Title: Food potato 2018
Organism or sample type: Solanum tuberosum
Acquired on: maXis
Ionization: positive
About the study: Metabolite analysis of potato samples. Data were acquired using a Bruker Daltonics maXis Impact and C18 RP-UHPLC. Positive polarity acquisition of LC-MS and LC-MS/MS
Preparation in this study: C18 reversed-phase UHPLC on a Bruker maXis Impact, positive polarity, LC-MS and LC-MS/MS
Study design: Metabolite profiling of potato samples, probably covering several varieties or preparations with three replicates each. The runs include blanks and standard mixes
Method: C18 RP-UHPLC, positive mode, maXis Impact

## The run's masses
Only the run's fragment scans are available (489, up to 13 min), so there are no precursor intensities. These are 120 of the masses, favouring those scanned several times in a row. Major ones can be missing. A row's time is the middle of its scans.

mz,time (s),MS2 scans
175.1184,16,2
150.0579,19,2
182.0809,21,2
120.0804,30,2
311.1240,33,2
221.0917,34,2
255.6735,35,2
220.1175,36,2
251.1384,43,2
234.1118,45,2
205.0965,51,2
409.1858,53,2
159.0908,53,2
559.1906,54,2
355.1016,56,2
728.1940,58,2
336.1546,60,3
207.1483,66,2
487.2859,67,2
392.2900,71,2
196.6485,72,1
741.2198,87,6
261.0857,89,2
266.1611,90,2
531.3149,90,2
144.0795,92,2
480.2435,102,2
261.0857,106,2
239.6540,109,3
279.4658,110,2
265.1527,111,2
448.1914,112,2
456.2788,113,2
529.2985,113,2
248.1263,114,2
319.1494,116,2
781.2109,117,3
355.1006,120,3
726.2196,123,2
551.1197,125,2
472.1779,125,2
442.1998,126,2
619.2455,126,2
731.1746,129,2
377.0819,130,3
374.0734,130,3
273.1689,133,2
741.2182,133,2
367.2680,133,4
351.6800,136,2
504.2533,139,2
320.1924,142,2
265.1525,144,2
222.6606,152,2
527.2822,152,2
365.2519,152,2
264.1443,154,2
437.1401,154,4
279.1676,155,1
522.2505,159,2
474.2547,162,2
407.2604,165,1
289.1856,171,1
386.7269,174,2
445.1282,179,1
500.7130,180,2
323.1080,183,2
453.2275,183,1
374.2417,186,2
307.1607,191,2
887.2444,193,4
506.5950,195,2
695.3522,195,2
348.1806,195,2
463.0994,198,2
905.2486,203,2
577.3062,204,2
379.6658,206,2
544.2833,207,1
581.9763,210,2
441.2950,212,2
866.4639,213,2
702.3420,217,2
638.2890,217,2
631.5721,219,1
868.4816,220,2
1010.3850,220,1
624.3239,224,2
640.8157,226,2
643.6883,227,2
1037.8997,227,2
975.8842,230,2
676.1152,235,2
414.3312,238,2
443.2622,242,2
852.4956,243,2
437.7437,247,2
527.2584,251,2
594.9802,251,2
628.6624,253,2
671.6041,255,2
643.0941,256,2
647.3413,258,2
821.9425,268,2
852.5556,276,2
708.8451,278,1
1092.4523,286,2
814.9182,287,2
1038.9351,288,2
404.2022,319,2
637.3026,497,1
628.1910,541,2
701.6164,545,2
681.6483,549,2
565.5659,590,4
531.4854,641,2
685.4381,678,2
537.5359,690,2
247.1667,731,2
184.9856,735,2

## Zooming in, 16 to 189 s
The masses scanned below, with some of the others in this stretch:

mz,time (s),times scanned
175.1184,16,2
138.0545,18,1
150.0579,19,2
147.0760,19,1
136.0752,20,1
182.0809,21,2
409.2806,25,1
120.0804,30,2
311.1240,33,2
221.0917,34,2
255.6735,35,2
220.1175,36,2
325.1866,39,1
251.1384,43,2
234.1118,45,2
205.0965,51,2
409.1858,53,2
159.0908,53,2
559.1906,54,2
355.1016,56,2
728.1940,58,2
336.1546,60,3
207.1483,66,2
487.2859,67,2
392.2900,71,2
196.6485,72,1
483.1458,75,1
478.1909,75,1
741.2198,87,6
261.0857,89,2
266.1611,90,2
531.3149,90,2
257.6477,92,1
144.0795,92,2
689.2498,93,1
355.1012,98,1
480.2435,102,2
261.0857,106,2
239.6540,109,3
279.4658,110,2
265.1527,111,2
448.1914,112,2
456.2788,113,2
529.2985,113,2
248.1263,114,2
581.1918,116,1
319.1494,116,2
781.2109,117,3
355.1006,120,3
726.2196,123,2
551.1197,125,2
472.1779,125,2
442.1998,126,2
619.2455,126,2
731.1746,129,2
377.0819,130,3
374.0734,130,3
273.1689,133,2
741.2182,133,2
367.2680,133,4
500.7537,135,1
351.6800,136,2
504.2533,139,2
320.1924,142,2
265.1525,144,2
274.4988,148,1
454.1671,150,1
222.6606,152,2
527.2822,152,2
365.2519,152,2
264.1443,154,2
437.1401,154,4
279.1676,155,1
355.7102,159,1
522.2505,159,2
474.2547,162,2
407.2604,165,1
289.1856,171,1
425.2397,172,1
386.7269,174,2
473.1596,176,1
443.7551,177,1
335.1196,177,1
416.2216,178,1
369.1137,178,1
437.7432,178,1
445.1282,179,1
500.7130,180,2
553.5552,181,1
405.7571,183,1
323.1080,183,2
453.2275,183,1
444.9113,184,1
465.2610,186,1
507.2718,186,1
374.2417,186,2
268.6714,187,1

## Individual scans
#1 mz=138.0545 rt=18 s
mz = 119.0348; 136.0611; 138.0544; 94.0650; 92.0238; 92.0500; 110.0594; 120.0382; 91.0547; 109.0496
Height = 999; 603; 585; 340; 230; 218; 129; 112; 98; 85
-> Composition C7H8NO2+; not identified further. Likely class: Pyridines and derivatives.
Peak assignments:
- m/z 138.0544 precursor
- m/z 110.0594 C6H8NO+
- m/z 94.0650 C6H8N+
- m/z 92.0500 C6H6N+

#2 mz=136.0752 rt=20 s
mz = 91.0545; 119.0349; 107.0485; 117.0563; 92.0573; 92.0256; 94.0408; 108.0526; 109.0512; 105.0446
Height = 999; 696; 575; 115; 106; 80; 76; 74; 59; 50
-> Composition C8H10NO+; not identified further. May be an in-source fragment.
Peak assignments:
- m/z 107.0485 C7H7O+
- m/z 91.0545 C7H7+

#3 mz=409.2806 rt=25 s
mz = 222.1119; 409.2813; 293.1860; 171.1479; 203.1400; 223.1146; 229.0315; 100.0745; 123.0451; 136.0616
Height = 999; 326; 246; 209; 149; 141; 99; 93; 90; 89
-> C21H37N4O4+; most likely C21H36N4O4 as [M+H]+. No structure assigned. Likely class: Phenols.
Peak assignments:
- m/z 409.2813 precursor
- m/z 293.1860 C16H25N2O3+
- m/z 222.1119 C12H16NO3+
- m/z 171.1479 C9H19N2O+
- m/z 123.0451 C7H7O2+
- m/z 100.0745 C5H10NO+
Possible structures for C21H36N4O4 [M+H]+ (probability):
- CC(=O)NCCCNCCCCNCCCNC(=O)CCc1ccc(O)c(O)c1 (in silico) 20%
- CC(=O)NCCCNCCCCN(CCCN)C(=O)CCc1ccc(O)c(O)c1 (in silico) 3%
- not listed 77%

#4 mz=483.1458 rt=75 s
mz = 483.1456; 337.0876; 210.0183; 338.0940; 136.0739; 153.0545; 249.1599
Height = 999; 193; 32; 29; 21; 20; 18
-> C20H28NaO12+; most likely C20H28O12 as [M+Na]+. No structure assigned. Another ion of the same compound would help confirm this.
Peak assignments:
- m/z 483.1456 precursor
- m/z 337.0876 C14H18NaO8+
- m/z 153.0545 C8H9O3+

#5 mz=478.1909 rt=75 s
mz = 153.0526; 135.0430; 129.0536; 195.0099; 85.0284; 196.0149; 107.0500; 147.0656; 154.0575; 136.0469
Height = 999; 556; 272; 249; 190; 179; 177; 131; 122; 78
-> Elutes with scan 4, and together they fit one molecule, C20H28O12, as [M+Na]+ there and [M+NH4]+ here. The ion is then C20H32NO12+.
Peak assignments:
- m/z 153.0526 C8H9O3+
- m/z 147.0656 C6H11O4+
- m/z 135.0430 C8H7O2+
- m/z 129.0536 C6H9O3+
- m/z 107.0500 C7H7O+
- m/z 85.0284 C4H5O2+

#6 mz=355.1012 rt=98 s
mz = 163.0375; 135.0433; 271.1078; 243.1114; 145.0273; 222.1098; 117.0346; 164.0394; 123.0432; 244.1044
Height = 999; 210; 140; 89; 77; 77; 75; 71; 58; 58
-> Tentative composition C17H15N4O5+. May be an in-source fragment.
Peak assignments:
- m/z 271.1078 C15H15N2O3+
- m/z 243.1114 C14H15N2O2+
- m/z 163.0375 C9H7O3+
- m/z 145.0273 C9H5O2+
- m/z 135.0433 C8H7O2+
- m/z 123.0432 C7H7O2+

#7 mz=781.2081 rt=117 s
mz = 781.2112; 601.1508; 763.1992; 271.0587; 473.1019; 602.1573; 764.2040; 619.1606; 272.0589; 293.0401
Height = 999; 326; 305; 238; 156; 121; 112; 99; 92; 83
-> C33H42NaO20+; most likely C33H42O20 as [M+Na]+. No structure assigned.
Peak assignments:
- m/z 781.2112 precursor
- m/z 763.1992 C33H40NaO19+
- m/z 619.1606 C27H32NaO15+
- m/z 601.1508 C27H30NaO14+

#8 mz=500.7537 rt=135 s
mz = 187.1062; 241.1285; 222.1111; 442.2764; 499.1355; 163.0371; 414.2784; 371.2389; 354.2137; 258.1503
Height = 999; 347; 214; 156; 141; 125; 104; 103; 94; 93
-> No formula scored well. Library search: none.

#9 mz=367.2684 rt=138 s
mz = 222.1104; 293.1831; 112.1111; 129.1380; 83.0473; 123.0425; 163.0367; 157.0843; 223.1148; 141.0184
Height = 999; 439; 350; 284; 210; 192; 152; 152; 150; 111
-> [M+H]+ of C19H34N4O3; a weak lead is NCCCNCCCCNCCCNC(=O)CCc1ccc(O)c(O)c1 or something close to it. Likely class: Phenols.
Peak assignments:
- m/z 293.1831 C16H25N2O3+
- m/z 222.1104 C12H16NO3+
- m/z 157.0843 C8H13O3+
- m/z 129.1380 C7H17N2+
- m/z 123.0425 C7H7O2+
- m/z 112.1111 C7H14N+
Possible structures for C19H34N4O3 [M+H]+ (probability):
- NCCCNCCCCNCCCNC(=O)CCc1ccc(O)c(O)c1 48%
- NCCCNCCCCN(CCCN)C(=O)CCc1ccc(O)c(O)c1 5%
- not listed 47%

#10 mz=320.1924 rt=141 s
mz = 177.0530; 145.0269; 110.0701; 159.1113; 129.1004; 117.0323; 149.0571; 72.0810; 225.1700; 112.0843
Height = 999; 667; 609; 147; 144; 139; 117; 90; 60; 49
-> Tentative composition C15H27N3NaO3+. Another ion of the same compound would help confirm this.
Peak assignments:
- m/z 177.0530 C8H10NaO3+
- m/z 159.1113 C7H15N2O2+
- m/z 149.0571 C7H10NaO2+
- m/z 145.0269 C9H5O2+
- m/z 117.0323 C8H5O+
- m/z 112.0843 C3H11N3Na+
- m/z 110.0701 C5H8N3+
- m/z 72.0810 C4H10N+

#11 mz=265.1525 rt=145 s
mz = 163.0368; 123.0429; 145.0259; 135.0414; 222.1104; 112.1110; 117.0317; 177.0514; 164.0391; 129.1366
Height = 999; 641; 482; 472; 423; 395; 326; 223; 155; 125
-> C14H21N2O3+; most likely C14H20N2O3 as [M+H]+. No structure assigned.
Peak assignments:
- m/z 222.1104 C12H16NO3+
- m/z 163.0368 C9H7O3+
- m/z 145.0259 C9H5O2+
- m/z 129.1366 C7H17N2+
- m/z 123.0429 C7H7O2+
- m/z 117.0317 C8H5O+
- m/z 112.1110 C7H14N+
Possible structures for C14H20N2O3 [M+H]+ (probability):
- N-(5-aminopentyl)-3-(3,4-dihydroxyphenyl)prop-2-enamide, NCCCCCNC(=O)C=Cc1ccc(O)c(O)c1 (in silico) 15%
- not listed 85%

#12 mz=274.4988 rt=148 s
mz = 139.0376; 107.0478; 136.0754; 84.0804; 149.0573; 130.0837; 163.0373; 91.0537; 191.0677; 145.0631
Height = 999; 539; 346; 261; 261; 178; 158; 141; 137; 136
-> No formula scored well. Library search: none.

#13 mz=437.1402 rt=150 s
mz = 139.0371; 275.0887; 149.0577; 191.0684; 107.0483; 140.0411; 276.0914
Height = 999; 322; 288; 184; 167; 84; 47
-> [M+H]+ of C21H24O10; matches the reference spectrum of OCC1OC(Oc2cc(O)c3c(c2)OC(c2ccc(O)cc2)C(O)C3)C(O)C(O)C1O. Stereochemistry is not determined. Belongs to Phenylpropanoids and polyketides / Flavonoids.
Peak assignments:
- m/z 275.0887 C15H15O5+
- m/z 191.0684 C11H11O3+
- m/z 149.0577 C9H9O2+
- m/z 139.0371 C7H7O3+
- m/z 107.0483 C7H7O+

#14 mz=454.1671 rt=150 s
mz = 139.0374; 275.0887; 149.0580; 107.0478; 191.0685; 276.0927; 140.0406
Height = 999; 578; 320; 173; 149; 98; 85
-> Elutes with scan 13, and the two masses fit one molecule, C21H24O10, as [M+H]+ there and [M+NH4]+ here. Likely OCC1OC(Oc2cc(O)c3c(c2)OC(c2ccc(O)cc2)C(O)C3)C(O)C(O)C1O or a close isomer (C21H24O10, [M+NH4]+). Likely class: Flavonoids.
Peak assignments:
- m/z 275.0887 C15H15O5+
- m/z 191.0685 C11H11O3+
- m/z 149.0580 C9H9O2+
- m/z 139.0374 C7H7O3+
- m/z 107.0478 C7H7O+
Possible structures for C21H24O10 [M+NH4]+ (probability):
- OCC1OC(Oc2cc(O)c3c(c2)OC(c2ccc(O)cc2)C(O)C3)C(O)C(O)C1O 25%
- O=C(Cc1ccc(O)cc1)Cc1c(O)cc(O)cc1OC1OC(CO)C(O)C(O)C1O 4%
- not listed 71%

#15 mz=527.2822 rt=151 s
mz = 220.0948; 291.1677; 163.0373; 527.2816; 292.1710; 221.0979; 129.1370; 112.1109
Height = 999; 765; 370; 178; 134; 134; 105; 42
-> Tentatively O=C(C=Cc1ccc(O)c(O)c1)NCCCNCCCCNCCCNC(=O)C=Cc1ccc(O)c(O)c1 (C28H38N4O6, [M+H]+). Likely class: Cinnamic acids and derivatives.
Peak assignments:
- m/z 527.2816 precursor
- m/z 220.0948 C12H14NO3+
- m/z 163.0373 C9H7O3+
- m/z 129.1370 C7H17N2+
- m/z 112.1109 C7H14N+
Possible structures for C28H38N4O6 [M+H]+ (probability):
- O=C(C=Cc1ccc(O)c(O)c1)NCCCNCCCCNCCCNC(=O)C=Cc1ccc(O)c(O)c1 64%
- NCCCNCCCCN(CCCNC(=O)C=Cc1ccc(O)c(O)c1)C(=O)C=Cc1ccc(O)c(O)c1 4%
- NCCCN(CCCCN(CCCN)C(=O)C=Cc1ccc(O)c(O)c1)C(=O)C=Cc1ccc(O)c(O)c1 4%
- not listed 28%

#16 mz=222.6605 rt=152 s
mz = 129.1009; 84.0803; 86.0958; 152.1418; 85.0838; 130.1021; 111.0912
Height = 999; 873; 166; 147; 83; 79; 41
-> No formula scored well. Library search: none.

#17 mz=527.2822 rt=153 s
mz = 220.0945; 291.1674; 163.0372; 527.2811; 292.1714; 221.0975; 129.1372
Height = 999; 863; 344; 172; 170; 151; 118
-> Tentatively O=C(C=Cc1ccc(O)c(O)c1)NCCCNCCCCNCCCNC(=O)C=Cc1ccc(O)c(O)c1 (C28H38N4O6, [M+H]+). Likely class: Cinnamic acids and derivatives.
Peak assignments:
- m/z 527.2811 precursor
- m/z 220.0945 C12H14NO3+
- m/z 163.0372 C9H7O3+
- m/z 129.1372 C7H17N2+
Possible structures for C28H38N4O6 [M+H]+ (probability):
- O=C(C=Cc1ccc(O)c(O)c1)NCCCNCCCCNCCCNC(=O)C=Cc1ccc(O)c(O)c1 64%
- NCCCNCCCCN(CCCNC(=O)C=Cc1ccc(O)c(O)c1)C(=O)C=Cc1ccc(O)c(O)c1 4%
- NCCCN(CCCCN(CCCN)C(=O)C=Cc1ccc(O)c(O)c1)C(=O)C=Cc1ccc(O)c(O)c1 4%
- not listed 28%

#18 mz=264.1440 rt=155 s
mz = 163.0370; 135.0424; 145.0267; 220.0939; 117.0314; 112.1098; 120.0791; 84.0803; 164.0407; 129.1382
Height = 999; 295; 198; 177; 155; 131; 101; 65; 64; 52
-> Low-mass fragments fit 129.1382 C7H17N2+, 112.1098 C7H14N+, 84.0803 C5H10N+. Candidate ion formulas, none certain: C12H18N5O2+ 0.33. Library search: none.

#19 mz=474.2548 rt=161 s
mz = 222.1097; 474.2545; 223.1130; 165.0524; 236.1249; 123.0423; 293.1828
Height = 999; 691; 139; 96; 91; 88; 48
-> [M+H]+ of C25H35N3O6, probably Di-dihydrocaffeoyl spermidine, O=C(CCc1ccc(O)c(O)c1)NCCCCNCCCNC(=O)CCc1ccc(O)c(O)c1.
Peak assignments:
- m/z 474.2545 precursor
- m/z 293.1828 C16H25N2O3+
- m/z 222.1097 C12H16NO3+
- m/z 123.0423 C7H7O2+
Possible structures for C25H35N3O6 [M+H]+ (probability):
- Di-dihydrocaffeoyl spermidine, O=C(CCc1ccc(O)c(O)c1)NCCCCNCCCNC(=O)CCc1ccc(O)c(O)c1 80%
- NCCCCN(CCCNC(=O)CCc1ccc(O)c(O)c1)C(=O)CCc1ccc(O)c(O)c1 6%
- NCCCNCCCCN(C(=O)CCc1ccc(O)c(O)c1)C(=O)CCc1ccc(O)c(O)c1 3%
- NCCCN(CCCCNC(=O)CCc1ccc(O)c(O)c1)C(=O)CCc1ccc(O)c(O)c1 3%
- not listed 8%

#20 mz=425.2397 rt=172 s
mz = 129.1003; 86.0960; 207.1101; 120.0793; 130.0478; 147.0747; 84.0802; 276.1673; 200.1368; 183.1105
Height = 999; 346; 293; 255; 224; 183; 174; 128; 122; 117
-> Low-mass fragments fit 147.0747 C5H11N2O3+, 86.0960 C5H12N+, 84.0802 C5H10N+. Often a marker: 86.0960 (leucine or isoleucine immonium), 84.0802 (lysine or pipecolate immonium); isomers are possible. No formula scored well. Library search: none.

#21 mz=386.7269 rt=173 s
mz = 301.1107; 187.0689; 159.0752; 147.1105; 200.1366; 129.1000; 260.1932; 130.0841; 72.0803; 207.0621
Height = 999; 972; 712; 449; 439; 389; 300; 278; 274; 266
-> Low-mass fragments fit 147.1105 C6H15N2O2+, 72.0803 C4H10N+. No formula scored well. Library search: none.

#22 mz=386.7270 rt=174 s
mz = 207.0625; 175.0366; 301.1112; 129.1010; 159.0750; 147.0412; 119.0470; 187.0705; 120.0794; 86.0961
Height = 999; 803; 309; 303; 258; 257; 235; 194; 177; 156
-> Low-mass fragments fit 86.0961 C5H12N+. Often a marker: 86.0961 (leucine or isoleucine immonium); isomers are possible. No formula scored well. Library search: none.

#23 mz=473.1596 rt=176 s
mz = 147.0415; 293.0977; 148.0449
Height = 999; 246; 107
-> C21H29O12+; most likely C21H28O12 as [M+H]+. No structure assigned. Some main peaks are unassigned, so the spectrum may be mixed.

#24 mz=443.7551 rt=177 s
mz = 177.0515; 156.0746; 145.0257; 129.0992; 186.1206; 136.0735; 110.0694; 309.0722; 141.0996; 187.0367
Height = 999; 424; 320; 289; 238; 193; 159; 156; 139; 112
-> No formula scored well. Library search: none.

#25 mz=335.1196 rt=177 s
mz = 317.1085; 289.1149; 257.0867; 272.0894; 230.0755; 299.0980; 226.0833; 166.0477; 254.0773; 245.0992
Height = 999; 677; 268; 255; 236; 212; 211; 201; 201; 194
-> Losses from the precursor: H2O to 317.1085, 2 H2O to 299.0980, CH2O2 to 289.1149. Candidate ion formulas, none certain: C16H19N2O6+ 0.52. Top candidate: [M+H]+ of C16H18N2O6. If C16H19N2O6+: assigned ions: 317.1085 C16H17N2O5+, 299.0980 C16H15N2O4+, 289.1149 C15H17N2O4+, 272.0894 C15H14NO4+, 226.0833 C14H12NO2+, 166.0477 C8H8NO3+. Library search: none.

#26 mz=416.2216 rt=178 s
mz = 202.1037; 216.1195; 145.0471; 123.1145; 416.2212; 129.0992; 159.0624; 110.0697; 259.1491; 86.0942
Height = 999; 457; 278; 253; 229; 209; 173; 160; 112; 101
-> Tentative composition C20H34NO8+. This scan alone may not settle the call. Some main peaks are unassigned, so the spectrum may be mixed.

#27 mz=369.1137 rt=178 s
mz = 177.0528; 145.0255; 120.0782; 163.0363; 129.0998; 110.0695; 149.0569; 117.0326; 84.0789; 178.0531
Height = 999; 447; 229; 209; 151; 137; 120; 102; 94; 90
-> C17H21O9+; most likely C17H20O9 as [M+H]+. No structure assigned. This scan alone may not settle the call.
Peak assignments:
- m/z 177.0528 C10H9O3+
- m/z 117.0326 C8H5O+

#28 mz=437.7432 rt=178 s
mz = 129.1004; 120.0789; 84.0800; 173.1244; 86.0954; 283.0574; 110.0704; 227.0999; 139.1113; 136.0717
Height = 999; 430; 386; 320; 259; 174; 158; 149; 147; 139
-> Low-mass fragments fit 86.0954 C5H12N+, 84.0800 C5H10N+. Often a marker: 86.0954 (leucine or isoleucine immonium), 84.0800 (lysine or pipecolate immonium); isomers are possible. No formula scored well. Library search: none.

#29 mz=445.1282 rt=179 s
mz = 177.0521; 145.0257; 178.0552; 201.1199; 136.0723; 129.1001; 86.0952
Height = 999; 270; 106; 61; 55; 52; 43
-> C19H25O12+; most likely C19H24O12 as [M+H]+. No structure assigned. Likely class: Organooxygen compounds. This scan alone may not settle the call.
Peak assignments:
- m/z 177.0521 C10H9O3+

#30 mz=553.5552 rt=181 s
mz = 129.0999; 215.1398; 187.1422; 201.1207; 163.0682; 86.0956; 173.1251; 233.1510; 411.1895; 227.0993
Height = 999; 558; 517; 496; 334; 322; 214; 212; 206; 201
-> Low-mass fragments fit 86.0956 C5H12N+. Often a marker: 86.0956 (leucine or isoleucine immonium); isomers are possible. No formula scored well. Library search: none.

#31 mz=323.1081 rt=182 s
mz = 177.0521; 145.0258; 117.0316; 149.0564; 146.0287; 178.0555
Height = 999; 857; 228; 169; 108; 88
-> [M+H-H2O]+ of C16H20O8; a weak lead is COc1cc(C=CC(=O)OC2C(C)OC(O)C(O)C2O)ccc1O or something close to it. This scan alone may not settle the call.
Peak assignments:
- m/z 177.0521 C10H9O3+
- m/z 117.0316 C8H5O+
Possible structures for C16H20O8 [M+H-H2O]+ (probability):
- COc1cc(C=CC(=O)OC2C(C)OC(O)C(O)C2O)ccc1O 33%
- COc1cc(C=CC(=O)OC2C(O)C(C)OC(O)C2O)ccc1O 5%
- COc1cc(C=CC(=O)OC2C(O)OC(C)C(O)C2O)ccc1O 5%
- not listed 57%

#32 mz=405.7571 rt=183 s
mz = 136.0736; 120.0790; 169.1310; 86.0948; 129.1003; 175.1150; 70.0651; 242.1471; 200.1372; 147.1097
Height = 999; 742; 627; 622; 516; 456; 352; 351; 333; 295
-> Low-mass fragments fit 86.0948 C5H12N+, 70.0651 C4H8N+. Often a marker: 86.0948 (leucine or isoleucine immonium), 70.0651 (proline immonium); isomers are possible. No formula scored well. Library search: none.

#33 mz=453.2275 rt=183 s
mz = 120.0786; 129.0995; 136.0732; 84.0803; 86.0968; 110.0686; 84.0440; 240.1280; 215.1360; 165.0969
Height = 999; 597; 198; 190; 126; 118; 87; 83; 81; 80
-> Low-mass fragments fit 86.0968 C5H12N+, 84.0803 C5H10N+. Often a marker: 84.0803 (lysine or pipecolate immonium); isomers are possible. No formula scored well. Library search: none.

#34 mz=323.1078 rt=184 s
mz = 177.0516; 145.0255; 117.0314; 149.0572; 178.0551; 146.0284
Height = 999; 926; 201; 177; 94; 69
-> Tentative composition C16H19O7+. This scan alone may not settle the call. Some main peaks are unassigned, so the spectrum may be mixed.

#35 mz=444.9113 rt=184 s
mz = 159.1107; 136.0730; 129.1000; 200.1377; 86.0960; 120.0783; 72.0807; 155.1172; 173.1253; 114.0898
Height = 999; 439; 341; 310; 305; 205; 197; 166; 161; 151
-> Low-mass fragments fit 86.0960 C5H12N+, 72.0807 C4H10N+. Often a marker: 86.0960 (leucine or isoleucine immonium); isomers are possible. No formula scored well. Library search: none.

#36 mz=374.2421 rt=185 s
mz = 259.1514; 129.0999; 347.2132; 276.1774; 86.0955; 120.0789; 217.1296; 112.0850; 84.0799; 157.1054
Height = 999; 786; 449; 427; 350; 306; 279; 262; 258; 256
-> Low-mass fragments fit 86.0955 C5H12N+, 84.0799 C5H10N+. Often a marker: 86.0955 (leucine or isoleucine immonium), 84.0799 (lysine or pipecolate immonium); isomers are possible. No formula scored well. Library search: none.

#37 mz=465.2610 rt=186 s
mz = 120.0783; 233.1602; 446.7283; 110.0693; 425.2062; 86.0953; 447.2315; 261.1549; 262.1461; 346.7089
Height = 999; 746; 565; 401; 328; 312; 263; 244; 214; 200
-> Low-mass fragments fit 86.0953 C5H12N+. Often a marker: 86.0953 (leucine or isoleucine immonium); isomers are possible. No formula scored well. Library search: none.

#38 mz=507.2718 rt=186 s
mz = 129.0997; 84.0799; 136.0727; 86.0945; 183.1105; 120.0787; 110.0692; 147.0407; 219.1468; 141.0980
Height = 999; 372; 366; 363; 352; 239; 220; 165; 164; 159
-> Low-mass fragments fit 86.0945 C5H12N+, 84.0799 C5H10N+. Often a marker: 86.0945 (leucine or isoleucine immonium), 84.0799 (lysine or pipecolate immonium); isomers are possible. No formula scored well. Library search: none.

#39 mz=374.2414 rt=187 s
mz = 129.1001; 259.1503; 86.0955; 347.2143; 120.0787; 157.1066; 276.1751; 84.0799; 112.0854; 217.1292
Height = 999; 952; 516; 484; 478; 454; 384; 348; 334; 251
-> Low-mass fragments fit 86.0955 C5H12N+, 84.0799 C5H10N+. Often a marker: 86.0955 (leucine or isoleucine immonium), 84.0799 (lysine or pipecolate immonium); isomers are possible. No formula scored well. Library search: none.

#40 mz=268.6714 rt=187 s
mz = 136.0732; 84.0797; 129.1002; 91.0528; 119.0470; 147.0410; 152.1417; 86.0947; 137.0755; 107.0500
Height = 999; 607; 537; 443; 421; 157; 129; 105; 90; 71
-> No formula scored well. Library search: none.

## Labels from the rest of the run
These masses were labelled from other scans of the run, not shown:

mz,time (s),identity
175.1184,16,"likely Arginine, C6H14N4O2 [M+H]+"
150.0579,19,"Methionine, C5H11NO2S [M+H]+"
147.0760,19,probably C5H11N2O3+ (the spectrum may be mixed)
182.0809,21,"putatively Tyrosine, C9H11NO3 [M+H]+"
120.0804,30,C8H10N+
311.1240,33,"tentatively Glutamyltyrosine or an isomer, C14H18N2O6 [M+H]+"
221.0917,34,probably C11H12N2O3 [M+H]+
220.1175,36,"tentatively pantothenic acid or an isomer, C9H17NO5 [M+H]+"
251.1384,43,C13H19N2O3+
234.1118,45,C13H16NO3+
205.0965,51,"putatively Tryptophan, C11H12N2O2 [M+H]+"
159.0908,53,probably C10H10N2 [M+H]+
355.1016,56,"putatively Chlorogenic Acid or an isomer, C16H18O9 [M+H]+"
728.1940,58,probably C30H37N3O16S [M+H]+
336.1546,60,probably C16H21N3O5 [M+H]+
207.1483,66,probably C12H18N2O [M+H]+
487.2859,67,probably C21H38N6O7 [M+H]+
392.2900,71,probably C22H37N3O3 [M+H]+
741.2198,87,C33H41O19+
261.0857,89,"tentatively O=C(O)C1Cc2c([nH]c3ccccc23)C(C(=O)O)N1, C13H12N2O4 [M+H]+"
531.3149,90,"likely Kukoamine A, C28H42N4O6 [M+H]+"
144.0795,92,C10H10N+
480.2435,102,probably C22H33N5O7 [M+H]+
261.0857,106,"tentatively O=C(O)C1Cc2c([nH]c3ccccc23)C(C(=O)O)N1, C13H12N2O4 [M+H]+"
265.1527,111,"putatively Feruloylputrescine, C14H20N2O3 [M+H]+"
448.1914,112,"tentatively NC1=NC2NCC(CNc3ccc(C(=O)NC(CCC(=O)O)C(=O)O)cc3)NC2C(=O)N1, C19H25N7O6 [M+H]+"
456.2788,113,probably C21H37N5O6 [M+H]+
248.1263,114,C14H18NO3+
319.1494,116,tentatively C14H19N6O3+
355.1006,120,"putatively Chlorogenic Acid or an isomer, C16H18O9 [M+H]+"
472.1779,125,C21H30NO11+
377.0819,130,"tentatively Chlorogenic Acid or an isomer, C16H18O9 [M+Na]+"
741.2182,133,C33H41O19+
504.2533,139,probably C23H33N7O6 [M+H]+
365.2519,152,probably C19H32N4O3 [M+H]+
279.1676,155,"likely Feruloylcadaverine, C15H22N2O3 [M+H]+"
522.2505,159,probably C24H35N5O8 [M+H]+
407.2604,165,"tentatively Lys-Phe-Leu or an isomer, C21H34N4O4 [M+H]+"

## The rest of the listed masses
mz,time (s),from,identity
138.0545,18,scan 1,C7H8NO2+
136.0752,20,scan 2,C8H10NO+
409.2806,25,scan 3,probably C21H36N4O4 [M+H]+
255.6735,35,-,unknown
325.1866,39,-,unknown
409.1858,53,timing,probably [2M+H]+ of the molecule that gives 205.0965 (putatively Tryptophan)
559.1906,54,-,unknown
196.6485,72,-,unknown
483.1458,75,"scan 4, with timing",probably [M+Na]+ of the molecule that gives 478.1909 (C20H28O12)
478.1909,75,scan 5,probably C20H28O12 [M+NH4]+
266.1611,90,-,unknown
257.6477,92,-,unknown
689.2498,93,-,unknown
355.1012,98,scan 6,tentatively C17H15N4O5+
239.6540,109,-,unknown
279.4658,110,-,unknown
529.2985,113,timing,probably [2M+H]+ of the molecule that gives 265.1527 (putatively Feruloylputrescine)
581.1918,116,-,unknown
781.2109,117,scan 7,probably C33H42O20 [M+Na]+
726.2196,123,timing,probably [2M+NH4]+ of the molecule that gives 355.1006 (putatively Chlorogenic Acid or an isomer)
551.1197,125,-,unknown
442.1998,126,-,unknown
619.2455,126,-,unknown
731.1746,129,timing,probably [2M+Na]+ of the molecule that gives 377.0819 (tentatively Chlorogenic Acid or an isomer)
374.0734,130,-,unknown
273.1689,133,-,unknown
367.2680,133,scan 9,"tentatively NCCCNCCCCNCCCNC(=O)CCc1ccc(O)c(O)c1 or an isomer, C19H34N4O3 [M+H]+"
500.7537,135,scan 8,unknown
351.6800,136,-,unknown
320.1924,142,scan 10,tentatively C15H27N3NaO3+
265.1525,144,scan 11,probably C14H20N2O3 [M+H]+
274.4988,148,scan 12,unknown
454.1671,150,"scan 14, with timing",probably [M+NH4]+ of the molecule that gives 437.1401 (C21H24O10)
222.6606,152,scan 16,unknown
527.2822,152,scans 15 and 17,"tentatively O=C(C=Cc1ccc(O)c(O)c1)NCCCNCCCCNCCCNC(=O)C=Cc1ccc(O)c(O)c1, C28H38N4O6 [M+H]+"
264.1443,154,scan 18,unknown
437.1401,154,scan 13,"putatively OCC1OC(Oc2cc(O)c3c(c2)OC(c2ccc(O)cc2)C(O)C3)C(O)C(O)C1O or an isomer, C21H24O10 [M+H]+"
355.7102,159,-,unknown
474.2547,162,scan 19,"likely Di-dihydrocaffeoyl spermidine, C25H35N3O6 [M+H]+"
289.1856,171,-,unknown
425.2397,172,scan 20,unknown
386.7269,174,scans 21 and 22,unknown
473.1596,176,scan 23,probably C21H28O12 [M+H]+ (the spectrum may be mixed)
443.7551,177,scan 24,unknown
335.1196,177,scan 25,unknown
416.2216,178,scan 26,tentatively C20H34NO8+ (the spectrum may be mixed)
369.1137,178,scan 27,probably C17H20O9 [M+H]+
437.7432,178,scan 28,unknown
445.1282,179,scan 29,probably C19H24O12 [M+H]+
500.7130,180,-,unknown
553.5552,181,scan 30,unknown
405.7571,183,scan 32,unknown
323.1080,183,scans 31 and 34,"tentatively COc1cc(C=CC(=O)OC2C(C)OC(O)C(O)C2O)ccc1O or an isomer, C16H20O8 [M+H-H2O]+"
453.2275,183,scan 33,unknown
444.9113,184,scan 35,unknown
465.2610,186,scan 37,unknown
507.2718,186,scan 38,unknown
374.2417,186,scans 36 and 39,unknown
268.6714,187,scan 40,unknown

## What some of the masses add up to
- At 51 s, 2 masses probably come from one molecule, putatively Tryptophan (C11H12N2O2): 205.0965 [M+H]+ and 409.1858 [2M+H]+.
- At 75 s, 2 masses probably come from one molecule, C20H28O12: 478.1909 [M+NH4]+ and 483.1458 [M+Na]+.
- At 111 s, 2 masses probably come from one molecule, putatively Feruloylputrescine (C14H20N2O3): 265.1527 [M+H]+ and 529.2985 [2M+H]+.
- At 120 s, 2 masses probably come from one molecule, putatively Chlorogenic Acid or an isomer (C16H18O9): 355.1006 [M+H]+ and 726.2196 [2M+NH4]+.
- At 130 s, 2 masses probably come from one molecule, tentatively Chlorogenic Acid or an isomer (C16H18O9): 377.0819 [M+Na]+ and 731.1746 [2M+Na]+.
- At 154 s, 2 masses probably come from one molecule, putatively OCC1OC(Oc2cc(O)c3c(c2)OC(c2ccc(O)cc2)C(O)C3)C(O)C(O)C1O or an isomer (C21H24O10): 437.1401 [M+H]+ and 454.1671 [M+NH4]+.